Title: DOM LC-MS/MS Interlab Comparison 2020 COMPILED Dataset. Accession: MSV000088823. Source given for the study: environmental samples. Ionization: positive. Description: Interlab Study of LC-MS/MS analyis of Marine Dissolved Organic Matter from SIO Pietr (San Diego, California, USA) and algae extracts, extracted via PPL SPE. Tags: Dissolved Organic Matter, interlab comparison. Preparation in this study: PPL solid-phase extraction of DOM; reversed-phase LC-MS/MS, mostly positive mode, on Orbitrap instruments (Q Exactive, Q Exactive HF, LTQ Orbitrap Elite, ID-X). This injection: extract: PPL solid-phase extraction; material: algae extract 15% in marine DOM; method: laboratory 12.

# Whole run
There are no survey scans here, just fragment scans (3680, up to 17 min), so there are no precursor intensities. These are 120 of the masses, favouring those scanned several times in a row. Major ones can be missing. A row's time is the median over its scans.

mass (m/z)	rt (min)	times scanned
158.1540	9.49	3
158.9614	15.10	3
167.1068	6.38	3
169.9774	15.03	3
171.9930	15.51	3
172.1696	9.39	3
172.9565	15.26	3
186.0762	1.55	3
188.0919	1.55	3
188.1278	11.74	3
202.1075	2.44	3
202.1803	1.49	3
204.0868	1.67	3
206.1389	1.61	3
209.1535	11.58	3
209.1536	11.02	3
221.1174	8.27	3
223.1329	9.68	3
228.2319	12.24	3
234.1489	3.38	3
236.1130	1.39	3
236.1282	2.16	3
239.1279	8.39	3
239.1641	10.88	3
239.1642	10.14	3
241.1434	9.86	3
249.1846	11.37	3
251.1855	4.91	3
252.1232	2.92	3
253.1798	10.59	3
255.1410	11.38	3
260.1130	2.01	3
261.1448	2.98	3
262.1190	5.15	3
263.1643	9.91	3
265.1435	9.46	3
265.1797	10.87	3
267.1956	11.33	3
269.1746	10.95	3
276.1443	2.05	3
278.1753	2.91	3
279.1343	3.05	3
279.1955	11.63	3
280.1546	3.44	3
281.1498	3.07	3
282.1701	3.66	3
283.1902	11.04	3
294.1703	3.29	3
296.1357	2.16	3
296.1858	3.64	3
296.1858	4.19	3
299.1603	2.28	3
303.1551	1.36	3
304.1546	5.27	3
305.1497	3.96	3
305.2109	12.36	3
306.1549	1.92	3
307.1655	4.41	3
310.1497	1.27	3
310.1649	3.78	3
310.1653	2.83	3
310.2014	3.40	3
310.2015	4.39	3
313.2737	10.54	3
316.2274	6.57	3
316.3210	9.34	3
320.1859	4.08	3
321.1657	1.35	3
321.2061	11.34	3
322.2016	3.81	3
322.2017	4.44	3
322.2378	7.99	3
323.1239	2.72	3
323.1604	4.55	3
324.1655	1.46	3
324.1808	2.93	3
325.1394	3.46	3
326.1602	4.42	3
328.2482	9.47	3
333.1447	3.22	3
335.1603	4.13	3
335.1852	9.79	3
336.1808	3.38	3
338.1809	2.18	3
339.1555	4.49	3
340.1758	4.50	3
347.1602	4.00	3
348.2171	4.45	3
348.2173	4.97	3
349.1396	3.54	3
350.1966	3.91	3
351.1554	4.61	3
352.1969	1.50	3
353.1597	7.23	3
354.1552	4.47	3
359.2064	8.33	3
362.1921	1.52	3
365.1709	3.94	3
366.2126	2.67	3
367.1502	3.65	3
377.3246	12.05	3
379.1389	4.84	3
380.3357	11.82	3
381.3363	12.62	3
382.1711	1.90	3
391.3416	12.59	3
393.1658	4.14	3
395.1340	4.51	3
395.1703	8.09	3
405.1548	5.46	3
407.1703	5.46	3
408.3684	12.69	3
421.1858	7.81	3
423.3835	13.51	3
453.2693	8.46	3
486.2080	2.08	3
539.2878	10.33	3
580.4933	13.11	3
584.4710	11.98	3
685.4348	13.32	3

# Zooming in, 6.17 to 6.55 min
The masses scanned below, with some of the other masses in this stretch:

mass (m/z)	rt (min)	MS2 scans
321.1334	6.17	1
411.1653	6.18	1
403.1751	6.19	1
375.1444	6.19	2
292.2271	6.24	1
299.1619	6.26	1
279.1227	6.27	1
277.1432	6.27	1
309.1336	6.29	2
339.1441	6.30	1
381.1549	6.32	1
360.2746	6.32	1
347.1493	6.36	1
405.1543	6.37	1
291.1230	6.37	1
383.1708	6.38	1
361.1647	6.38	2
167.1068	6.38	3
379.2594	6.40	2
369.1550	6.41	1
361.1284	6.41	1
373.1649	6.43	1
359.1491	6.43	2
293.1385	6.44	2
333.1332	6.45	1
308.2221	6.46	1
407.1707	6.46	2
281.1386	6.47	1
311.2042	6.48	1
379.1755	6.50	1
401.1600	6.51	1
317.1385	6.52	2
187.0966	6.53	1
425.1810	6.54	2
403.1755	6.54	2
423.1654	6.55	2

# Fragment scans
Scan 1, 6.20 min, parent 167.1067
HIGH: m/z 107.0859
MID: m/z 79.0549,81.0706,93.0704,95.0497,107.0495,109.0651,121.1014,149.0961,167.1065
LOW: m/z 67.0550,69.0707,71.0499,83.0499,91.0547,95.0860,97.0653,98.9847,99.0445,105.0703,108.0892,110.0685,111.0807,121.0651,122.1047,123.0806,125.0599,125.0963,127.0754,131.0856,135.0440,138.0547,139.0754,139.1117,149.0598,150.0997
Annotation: The ion is C10H15O2+.
Peak formulas, by exact mass:
- 167.1065 C10H15O2+ (precursor)
- 149.0961 C10H13O+ (H2O lost)
- 139.1117 C9H15O+ (CO lost)
- 139.0754 C8H11O2+ (C2H4 lost)
- 131.0856 C10H11+ (2 H2O lost)
- 125.0963 C8H13O+ (C2H2O lost)
- 125.0599 C7H9O2+ (C3H6 lost)
- 121.0651 C8H9O+ (C2H6O lost)
- 109.0651 C7H9O+ (C3H6O lost)
- 107.0859 C8H11+ (C2H4O2 lost)
- 107.0495 C7H7O+ (C3H8O lost)
- 105.0703 C8H9+ (C2H6O2 lost)
- 99.0445 C5H7O2+ (C5H8 lost)
- 97.0653 C6H9O+ (C4H6O lost)
- 95.0860 C7H11+ (C3H4O2 lost)
- 95.0497 C6H7O+ (C4H8O lost)
- 93.0704 C7H9+ (C3H6O2 lost)
- 91.0547 C7H7+ (C3H8O2 lost)
- 81.0706 C6H9+ (C4H6O2 lost)
- 79.0549 C6H7+ (C4H8O2 lost)
- 71.0499 C4H7O+ (C6H8O lost)

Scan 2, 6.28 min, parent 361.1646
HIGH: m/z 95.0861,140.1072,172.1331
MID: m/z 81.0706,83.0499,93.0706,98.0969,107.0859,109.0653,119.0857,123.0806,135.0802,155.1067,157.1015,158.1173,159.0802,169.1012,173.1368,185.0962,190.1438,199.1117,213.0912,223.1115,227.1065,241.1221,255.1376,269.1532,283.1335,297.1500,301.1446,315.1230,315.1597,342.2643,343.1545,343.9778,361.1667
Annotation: Likely formula C20H24O6 ([M+H]+, ion C20H25O6+).
Peak formulas, by exact mass:
- 361.1667 C20H25O6+ (precursor)
- 343.1545 C20H23O5+ (H2O lost)
- 315.1597 C19H23O4+ (CH2O2 lost)
- 315.1230 C18H19O5+ (C2H6O lost)
- 301.1446 C18H21O4+ (C2H4O2 lost)
- 297.1500 C19H21O3+ (CH2O2 + H2O lost)
- 283.1335 C18H19O3+ (C2H6O3 lost)
- 241.1221 C16H17O2+
- 227.1065 C15H15O2+
- 223.1115 C16H15O+
- 213.0912 C14H13O2+
- 199.1117 C14H15O+
- 185.0962 C13H13O+
- 169.1012 C13H13+
- 159.0802 C11H11O+
- 157.1015 C12H13+
- 155.1067 C9H15O2+
- 135.0802 C9H11O+
- 119.0857 C9H11+
- 109.0653 C7H9O+
- 107.0859 C8H11+
- 95.0861 C7H11+
- 93.0706 C7H9+
- 83.0499 C5H7O+
- 81.0706 C6H9+

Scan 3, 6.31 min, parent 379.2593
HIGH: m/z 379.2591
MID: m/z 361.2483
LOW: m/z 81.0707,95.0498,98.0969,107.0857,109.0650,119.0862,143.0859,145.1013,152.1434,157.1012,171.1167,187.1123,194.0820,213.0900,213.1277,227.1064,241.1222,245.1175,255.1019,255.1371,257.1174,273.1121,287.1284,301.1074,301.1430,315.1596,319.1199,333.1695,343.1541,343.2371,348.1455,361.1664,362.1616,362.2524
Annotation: Tentative composition C21H35N2O4+. This scan alone may not settle the call.
Peak formulas, by exact mass:
- 379.2591 C21H35N2O4+ (precursor)
- 361.2483 C21H33N2O3+ (H2O lost)
- 194.0820 C10H12NO3+
- 187.1123 C13H15O+
- 171.1167 C13H15+
- 157.1012 C12H13+
- 152.1434 C10H18N+
- 145.1013 C11H13+
- 143.0859 C11H11+
- 119.0862 C9H11+
- 109.0650 C7H9O+
- 107.0857 C8H11+
- 98.0969 C6H12N+
- 95.0498 C6H7O+
- 81.0707 C6H9+

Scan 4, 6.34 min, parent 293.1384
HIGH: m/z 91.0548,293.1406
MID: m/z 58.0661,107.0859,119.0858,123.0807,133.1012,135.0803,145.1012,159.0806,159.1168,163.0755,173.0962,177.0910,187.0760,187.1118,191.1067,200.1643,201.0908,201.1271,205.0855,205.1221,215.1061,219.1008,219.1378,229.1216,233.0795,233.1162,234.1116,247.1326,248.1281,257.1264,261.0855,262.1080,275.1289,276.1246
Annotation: The ion is C16H21O5+.
Peak formulas, by exact mass:
- 293.1406 C16H21O5+ (precursor)
- 275.1289 C16H19O4+ (H2O lost)
- 219.1378 C14H19O2+ (C2H2O3 lost)
- 205.1221 C13H17O2+ (C3H4O3 lost)
- 201.1271 C14H17O+ (C2H4O4 lost)
- 201.0908 C13H13O2+ (C3H8O3 lost)
- 191.1067 C12H15O2+
- 187.1118 C13H15O+
- 187.0760 C12H11O2+
- 177.0910 C11H13O2+
- 173.0962 C12H13O+
- 163.0755 C10H11O2+
- 159.1168 C12H15+
- 159.0806 C11H11O+
- 145.1012 C11H13+
- 135.0803 C9H11O+
- 119.0858 C9H11+
- 107.0859 C8H11+
- 91.0548 C7H7+

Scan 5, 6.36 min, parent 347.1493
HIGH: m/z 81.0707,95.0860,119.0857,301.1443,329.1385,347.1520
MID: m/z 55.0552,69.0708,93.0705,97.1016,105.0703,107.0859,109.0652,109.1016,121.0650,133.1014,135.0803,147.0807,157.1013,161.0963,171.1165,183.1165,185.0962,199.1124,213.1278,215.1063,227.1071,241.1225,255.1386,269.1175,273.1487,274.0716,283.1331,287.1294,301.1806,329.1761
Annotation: The ion is C19H23O6+.
Peak formulas, by exact mass:
- 347.1520 C19H23O6+ (precursor)
- 329.1385 C19H21O5+ (H2O lost)
- 301.1443 C18H21O4+ (CH2O2 lost)
- 287.1294 C17H19O4+ (C2H4O2 lost)
- 283.1331 C18H19O3+ (CH2O2 + H2O lost)
- 273.1487 C17H21O3+ (C2H2O3 lost)
- 269.1175 C17H17O3+ (C2H6O3 lost)
- 255.1386 C17H19O2+ (C2H4O4 lost)
- 241.1225 C16H17O2+
- 227.1071 C15H15O2+
- 213.1278 C15H17O+
- 199.1124 C14H15O+
- 185.0962 C13H13O+
- 183.1165 C14H15+
- 171.1165 C13H15+
- 161.0963 C11H13O+
- 157.1013 C12H13+
- 147.0807 C10H11O+
- 135.0803 C9H11O+
- 121.0650 C8H9O+
- 119.0857 C9H11+
- 109.1016 C8H13+
- 109.0652 C7H9O+
- 107.0859 C8H11+
- 105.0703 C8H9+
- 97.1016 C7H13+
- 95.0860 C7H11+
- 93.0705 C7H9+
- 81.0707 C6H9+
- 69.0708 C5H9+
- 55.0552 C4H7+

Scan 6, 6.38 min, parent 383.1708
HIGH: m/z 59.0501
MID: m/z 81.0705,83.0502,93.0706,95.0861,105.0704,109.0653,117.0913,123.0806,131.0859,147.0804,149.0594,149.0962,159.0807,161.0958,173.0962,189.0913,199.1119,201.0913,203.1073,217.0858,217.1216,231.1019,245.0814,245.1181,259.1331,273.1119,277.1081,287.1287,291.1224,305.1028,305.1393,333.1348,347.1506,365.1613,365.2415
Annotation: Likely formula C19H26O8 ([M+H]+, ion C19H27O8+).
Peak formulas, by exact mass:
- 365.1613 C19H25O7+ (H2O lost)
- 347.1506 C19H23O6+ (2 H2O lost)
- 333.1348 C18H21O6+
- 305.1393 C17H21O5+ (C2H6O3 lost)
- 305.1028 C16H17O6+
- 287.1287 C17H19O4+
- 277.1081 C15H17O5+
- 259.1331 C16H19O3+
- 245.1181 C15H17O3+
- 231.1019 C14H15O3+
- 217.0858 C13H13O3+
- 203.1073 C13H15O2+
- 201.0913 C13H13O2+
- 199.1119 C14H15O+
- 189.0913 C12H13O2+
- 173.0962 C12H13O+
- 161.0958 C11H13O+
- 159.0807 C11H11O+
- 149.0962 C10H13O+
- 149.0594 C9H9O2+
- 147.0804 C10H11O+
- 131.0859 C10H11+
- 117.0913 C6H13O2+
- 109.0653 C7H9O+
- 105.0704 C8H9+
- 95.0861 C7H11+
- 93.0706 C7H9+
- 83.0502 C5H7O+
- 81.0705 C6H9+
- 59.0501 C3H7O+

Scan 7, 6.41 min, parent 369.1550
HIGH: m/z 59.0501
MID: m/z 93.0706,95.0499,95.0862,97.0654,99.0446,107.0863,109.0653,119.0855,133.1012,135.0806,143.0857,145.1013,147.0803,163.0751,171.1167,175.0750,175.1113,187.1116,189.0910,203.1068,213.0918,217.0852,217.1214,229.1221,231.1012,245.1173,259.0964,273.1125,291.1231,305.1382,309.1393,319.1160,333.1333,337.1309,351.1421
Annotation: Likely formula C18H24O8 ([M+H]+, ion C18H25O8+).
Peak formulas, by exact mass:
- 333.1333 C18H21O6+ (2 H2O lost)
- 305.1382 C17H21O5+ (CH2O2 + H2O lost)
- 291.1231 C16H19O5+ (C2H6O3 lost)
- 273.1125 C16H17O4+
- 259.0964 C15H15O4+
- 245.1173 C15H17O3+
- 229.1221 C15H17O2+
- 203.1068 C13H15O2+
- 189.0910 C12H13O2+
- 187.1116 C13H15O+
- 175.0750 C11H11O2+
- 171.1167 C13H15+
- 163.0751 C10H11O2+
- 147.0803 C10H11O+
- 145.1013 C11H13+
- 143.0857 C11H11+
- 135.0806 C9H11O+
- 119.0855 C9H11+
- 109.0653 C7H9O+
- 107.0863 C8H11+
- 99.0446 C5H7O2+
- 97.0654 C6H9O+
- 95.0862 C7H11+
- 95.0499 C6H7O+
- 93.0706 C7H9+
- 59.0501 C3H7O+

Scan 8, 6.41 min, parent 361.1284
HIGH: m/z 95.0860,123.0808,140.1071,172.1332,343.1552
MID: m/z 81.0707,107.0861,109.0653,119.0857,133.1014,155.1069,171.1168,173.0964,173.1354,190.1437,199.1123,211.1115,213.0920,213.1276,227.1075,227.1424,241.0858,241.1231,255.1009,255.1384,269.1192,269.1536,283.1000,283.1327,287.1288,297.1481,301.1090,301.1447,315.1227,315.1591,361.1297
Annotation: Tentative composition C19H21O7+.
Peak formulas, by exact mass:
- 361.1297 C19H21O7+ (precursor)
- 315.1227 C18H19O5+ (CH2O2 lost)
- 301.1090 C17H17O5+ (C2H4O2 lost)
- 287.1288 C17H19O4+ (C2H2O3 lost)
- 283.1327 C18H19O3+ (CH2O4 lost)
- 255.1384 C17H19O2+
- 241.1231 C16H17O2+
- 241.0858 C15H13O3+
- 227.1075 C15H15O2+
- 213.1276 C15H17O+
- 213.0920 C14H13O2+
- 211.1115 C15H15O+
- 199.1123 C14H15O+
- 173.0964 C12H13O+
- 171.1168 C13H15+
- 155.1069 C9H15O2+
- 119.0857 C9H11+
- 109.0653 C7H9O+
- 107.0861 C8H11+
- 95.0860 C7H11+
- 81.0707 C6H9+

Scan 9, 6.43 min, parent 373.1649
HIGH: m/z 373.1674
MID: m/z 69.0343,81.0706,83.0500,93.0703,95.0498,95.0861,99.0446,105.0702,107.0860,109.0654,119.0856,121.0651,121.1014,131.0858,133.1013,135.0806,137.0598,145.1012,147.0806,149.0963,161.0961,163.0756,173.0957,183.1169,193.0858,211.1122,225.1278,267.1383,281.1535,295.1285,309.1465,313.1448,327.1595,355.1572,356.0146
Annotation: The ion is C21H25O6+.
Peak formulas, by exact mass:
- 373.1674 C21H25O6+ (precursor)
- 327.1595 C20H23O4+ (CH2O2 lost)
- 313.1448 C19H21O4+ (C2H4O2 lost)
- 281.1535 C19H21O2+ (C2H4O4 lost)
- 267.1383 C18H19O2+
- 225.1278 C16H17O+
- 211.1122 C15H15O+
- 193.0858 C11H13O3+
- 183.1169 C14H15+
- 173.0957 C12H13O+
- 163.0756 C10H11O2+
- 161.0961 C11H13O+
- 149.0963 C10H13O+
- 147.0806 C10H11O+
- 145.1012 C11H13+
- 137.0598 C8H9O2+
- 135.0806 C9H11O+
- 131.0858 C10H11+
- 121.0651 C8H9O+
- 119.0856 C9H11+
- 109.0654 C7H9O+
- 107.0860 C8H11+
- 105.0702 C8H9+
- 99.0446 C5H7O2+
- 95.0861 C7H11+
- 95.0498 C6H7O+
- 93.0703 C7H9+
- 83.0500 C5H7O+
- 81.0706 C6H9+
- 69.0343 C4H5O+

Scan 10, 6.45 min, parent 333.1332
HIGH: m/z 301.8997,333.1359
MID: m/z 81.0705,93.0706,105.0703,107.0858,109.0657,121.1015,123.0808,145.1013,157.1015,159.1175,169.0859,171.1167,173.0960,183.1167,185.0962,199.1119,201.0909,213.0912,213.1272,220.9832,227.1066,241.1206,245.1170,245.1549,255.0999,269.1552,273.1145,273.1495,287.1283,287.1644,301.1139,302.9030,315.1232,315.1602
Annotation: The ion is C18H21O6+.
Peak formulas, by exact mass:
- 333.1359 C18H21O6+ (precursor)
- 315.1232 C18H19O5+ (H2O lost)
- 287.1283 C17H19O4+ (CH2O2 lost)
- 245.1549 C16H21O2+ (C2O4 lost)
- 227.1066 C15H15O2+
- 213.1272 C15H17O+
- 213.0912 C14H13O2+
- 201.0909 C13H13O2+
- 199.1119 C14H15O+
- 185.0962 C13H13O+
- 183.1167 C14H15+
- 173.0960 C12H13O+
- 171.1167 C13H15+
- 169.0859 C9H13O3+
- 159.1175 C12H15+
- 157.1015 C12H13+
- 145.1013 C11H13+
- 109.0657 C7H9O+
- 107.0858 C8H11+
- 105.0703 C8H9+
- 93.0706 C7H9+
- 81.0705 C6H9+

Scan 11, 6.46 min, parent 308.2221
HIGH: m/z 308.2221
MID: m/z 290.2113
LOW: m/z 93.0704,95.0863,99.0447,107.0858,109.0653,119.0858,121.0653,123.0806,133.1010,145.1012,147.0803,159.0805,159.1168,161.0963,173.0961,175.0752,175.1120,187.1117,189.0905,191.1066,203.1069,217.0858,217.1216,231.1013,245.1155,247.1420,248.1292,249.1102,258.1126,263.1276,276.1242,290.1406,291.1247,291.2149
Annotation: The ion is C18H30NO3+.
Ranked candidates for C18H29NO3 [M+H]+:
- CC12CCC(O)CC1=CC(O)C1C2NCC2(C)C(O)CCC12: 6%
- CC12CCC(O)C=C1CC(O)C1C2NCC2(C)C(O)CCC12: 5%
- something else: 89%
Peak formulas, by exact mass:
- 308.2221 C18H30NO3+ (precursor)
- 290.2113 C18H28NO2+ (H2O lost)
- 191.1066 C12H15O2+
- 175.1120 C12H15O+
- 161.0963 C11H13O+
- 159.1168 C12H15+
- 159.0805 C11H11O+
- 147.0803 C10H11O+
- 145.1012 C11H13+
- 121.0653 C8H9O+
- 119.0858 C9H11+
- 109.0653 C7H9O+
- 107.0858 C8H11+
- 99.0447 C5H7O2+
- 95.0863 C7H11+
- 93.0704 C7H9+

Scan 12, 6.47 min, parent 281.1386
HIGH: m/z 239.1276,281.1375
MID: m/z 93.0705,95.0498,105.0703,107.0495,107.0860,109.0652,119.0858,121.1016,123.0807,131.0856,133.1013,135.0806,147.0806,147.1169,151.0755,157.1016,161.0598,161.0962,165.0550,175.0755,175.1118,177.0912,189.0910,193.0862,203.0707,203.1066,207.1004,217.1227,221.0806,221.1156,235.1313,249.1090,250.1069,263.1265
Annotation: Losses from the precursor: C2H2O to 239.1276, CH2O2 + H2O to 217.1227, C6H10O4 to 135.0806, C6H10O5 to 119.0858. Low-mass fragments fit 157.1016 C12H13+, 147.1169 C11H15+, 135.0806 C9H11O+, 131.0856 C10H11+, 119.0858 C9H11+, 109.0652 C7H9O+, 107.0860 C8H11+, 107.0495 C7H7O+, 105.0703 C8H9+, 95.0498 C6H7O+, 93.0705 C7H9+.

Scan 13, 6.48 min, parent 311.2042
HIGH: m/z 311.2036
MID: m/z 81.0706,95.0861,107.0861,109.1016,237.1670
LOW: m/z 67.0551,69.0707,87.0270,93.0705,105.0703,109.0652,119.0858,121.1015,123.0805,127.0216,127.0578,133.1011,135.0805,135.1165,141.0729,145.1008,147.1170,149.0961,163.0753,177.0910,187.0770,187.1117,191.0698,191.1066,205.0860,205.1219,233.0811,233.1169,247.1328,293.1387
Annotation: Ranked ion formulas (unconfirmed): C18H31O2S+ 0.53. Under C18H31O2S+: assigned product ions: 237.1670 C15H25S+, 205.1219 C13H17O2+, 191.1066 C12H15O2+, 177.0910 C11H13O2+, 163.0753 C10H11O2+, 149.0961 C10H13O+, 147.1170 C11H15+, 145.1008 C11H13+, 141.0729 C8H13S+, 135.1165 C10H15+, 135.0805 C9H11O+, 127.0578 C7H11S+, 127.0216 C6H7OS+, 119.0858 C9H11+, 109.1016 C8H13+, 109.0652 C7H9O+, 107.0861 C8H11+, 105.0703 C8H9+, 95.0861 C7H11+, 93.0705 C7H9+, 87.0270 C4H7S+, 81.0706 C6H9+, 69.0707 C5H9+, 67.0551 C5H7+.

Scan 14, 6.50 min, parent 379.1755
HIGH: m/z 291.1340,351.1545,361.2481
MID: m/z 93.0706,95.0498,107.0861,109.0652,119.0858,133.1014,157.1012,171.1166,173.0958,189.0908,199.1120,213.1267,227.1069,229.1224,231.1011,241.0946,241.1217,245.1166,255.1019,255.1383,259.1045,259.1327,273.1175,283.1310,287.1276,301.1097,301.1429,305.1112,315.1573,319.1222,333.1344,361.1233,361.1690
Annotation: Likely formula C20H26O7 ([M+H]+, ion C20H27O7+).

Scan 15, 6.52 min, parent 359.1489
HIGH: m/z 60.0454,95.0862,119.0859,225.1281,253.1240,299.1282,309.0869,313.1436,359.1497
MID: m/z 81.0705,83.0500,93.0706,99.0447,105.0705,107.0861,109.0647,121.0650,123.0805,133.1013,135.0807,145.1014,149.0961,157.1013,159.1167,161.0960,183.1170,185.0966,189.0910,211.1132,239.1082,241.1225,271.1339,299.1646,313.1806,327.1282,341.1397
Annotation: The ion is C20H23O6+.
Peak formulas, by exact mass:
- 359.1497 C20H23O6+ (precursor)
- 341.1397 C20H21O5+ (H2O lost)
- 313.1436 C19H21O4+ (CH2O2 lost)
- 299.1282 C18H19O4+ (C2H4O2 lost)
- 271.1339 C17H19O3+ (C3H4O3 lost)
- 253.1240 C17H17O2+
- 241.1225 C16H17O2+
- 239.1082 C16H15O2+
- 225.1281 C16H17O+
- 211.1132 C15H15O+
- 189.0910 C12H13O2+
- 185.0966 C13H13O+
- 183.1170 C14H15+
- 161.0960 C11H13O+
- 159.1167 C12H15+
- 157.1013 C12H13+
- 149.0961 C10H13O+
- 145.1014 C11H13+
- 135.0807 C9H11O+
- 121.0650 C8H9O+
- 119.0859 C9H11+
- 109.0647 C7H9O+
- 107.0861 C8H11+
- 105.0705 C8H9+
- 99.0447 C5H7O2+
- 95.0862 C7H11+
- 93.0706 C7H9+
- 83.0500 C5H7O+
- 81.0705 C6H9+

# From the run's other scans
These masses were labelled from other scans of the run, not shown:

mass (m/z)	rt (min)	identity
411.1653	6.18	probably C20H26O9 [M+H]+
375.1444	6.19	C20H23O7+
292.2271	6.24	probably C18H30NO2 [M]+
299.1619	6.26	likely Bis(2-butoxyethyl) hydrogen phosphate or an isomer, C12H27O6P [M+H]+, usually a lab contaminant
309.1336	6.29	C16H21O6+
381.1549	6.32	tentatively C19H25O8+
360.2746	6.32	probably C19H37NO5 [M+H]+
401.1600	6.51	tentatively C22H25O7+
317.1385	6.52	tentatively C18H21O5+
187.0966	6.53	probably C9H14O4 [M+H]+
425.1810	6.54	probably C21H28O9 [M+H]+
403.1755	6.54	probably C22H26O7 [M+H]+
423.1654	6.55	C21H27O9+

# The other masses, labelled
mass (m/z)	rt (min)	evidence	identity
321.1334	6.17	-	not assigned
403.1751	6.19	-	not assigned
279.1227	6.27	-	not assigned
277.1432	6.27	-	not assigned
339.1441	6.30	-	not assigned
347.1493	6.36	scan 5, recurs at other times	C19H23O6+ (perhaps background, or a peak's tail)
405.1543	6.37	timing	probably [M+Na]+ of the molecule that gives 383.1708 (C19H26O8)
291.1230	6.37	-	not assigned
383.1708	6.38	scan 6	probably C19H26O8 [M+H]+
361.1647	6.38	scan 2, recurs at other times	probably C20H24O6 [M+H]+ (perhaps background, or a peak's tail)
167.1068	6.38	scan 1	C10H15O2+
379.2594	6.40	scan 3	tentatively C21H35N2O4+
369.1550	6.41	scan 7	probably C18H24O8 [M+H]+
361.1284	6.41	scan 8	tentatively C19H21O7+
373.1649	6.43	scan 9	C21H25O6+
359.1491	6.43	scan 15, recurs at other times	C20H23O6+ (perhaps background, or a peak's tail)
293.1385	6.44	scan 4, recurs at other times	C16H21O5+ (perhaps background, or a peak's tail)
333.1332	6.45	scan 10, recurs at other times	C18H21O6+ (perhaps background, or a peak's tail)
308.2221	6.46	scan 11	C18H30NO3+
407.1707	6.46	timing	probably [M+H-H2O]+ of the molecule that gives 425.1810 (C21H28O9)
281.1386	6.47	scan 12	not assigned
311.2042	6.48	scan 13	not assigned
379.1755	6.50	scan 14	probably C20H26O7 [M+H]+

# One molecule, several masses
- At 6.38 min, 2 masses probably come from one molecule, C19H26O8: 383.1708 [M+H]+ and 405.1543 [M+Na]+.
- At 6.54 min, 2 masses probably come from one molecule, C21H28O9: 425.1810 [M+H]+ and 407.1707 [M+H-H2O]+.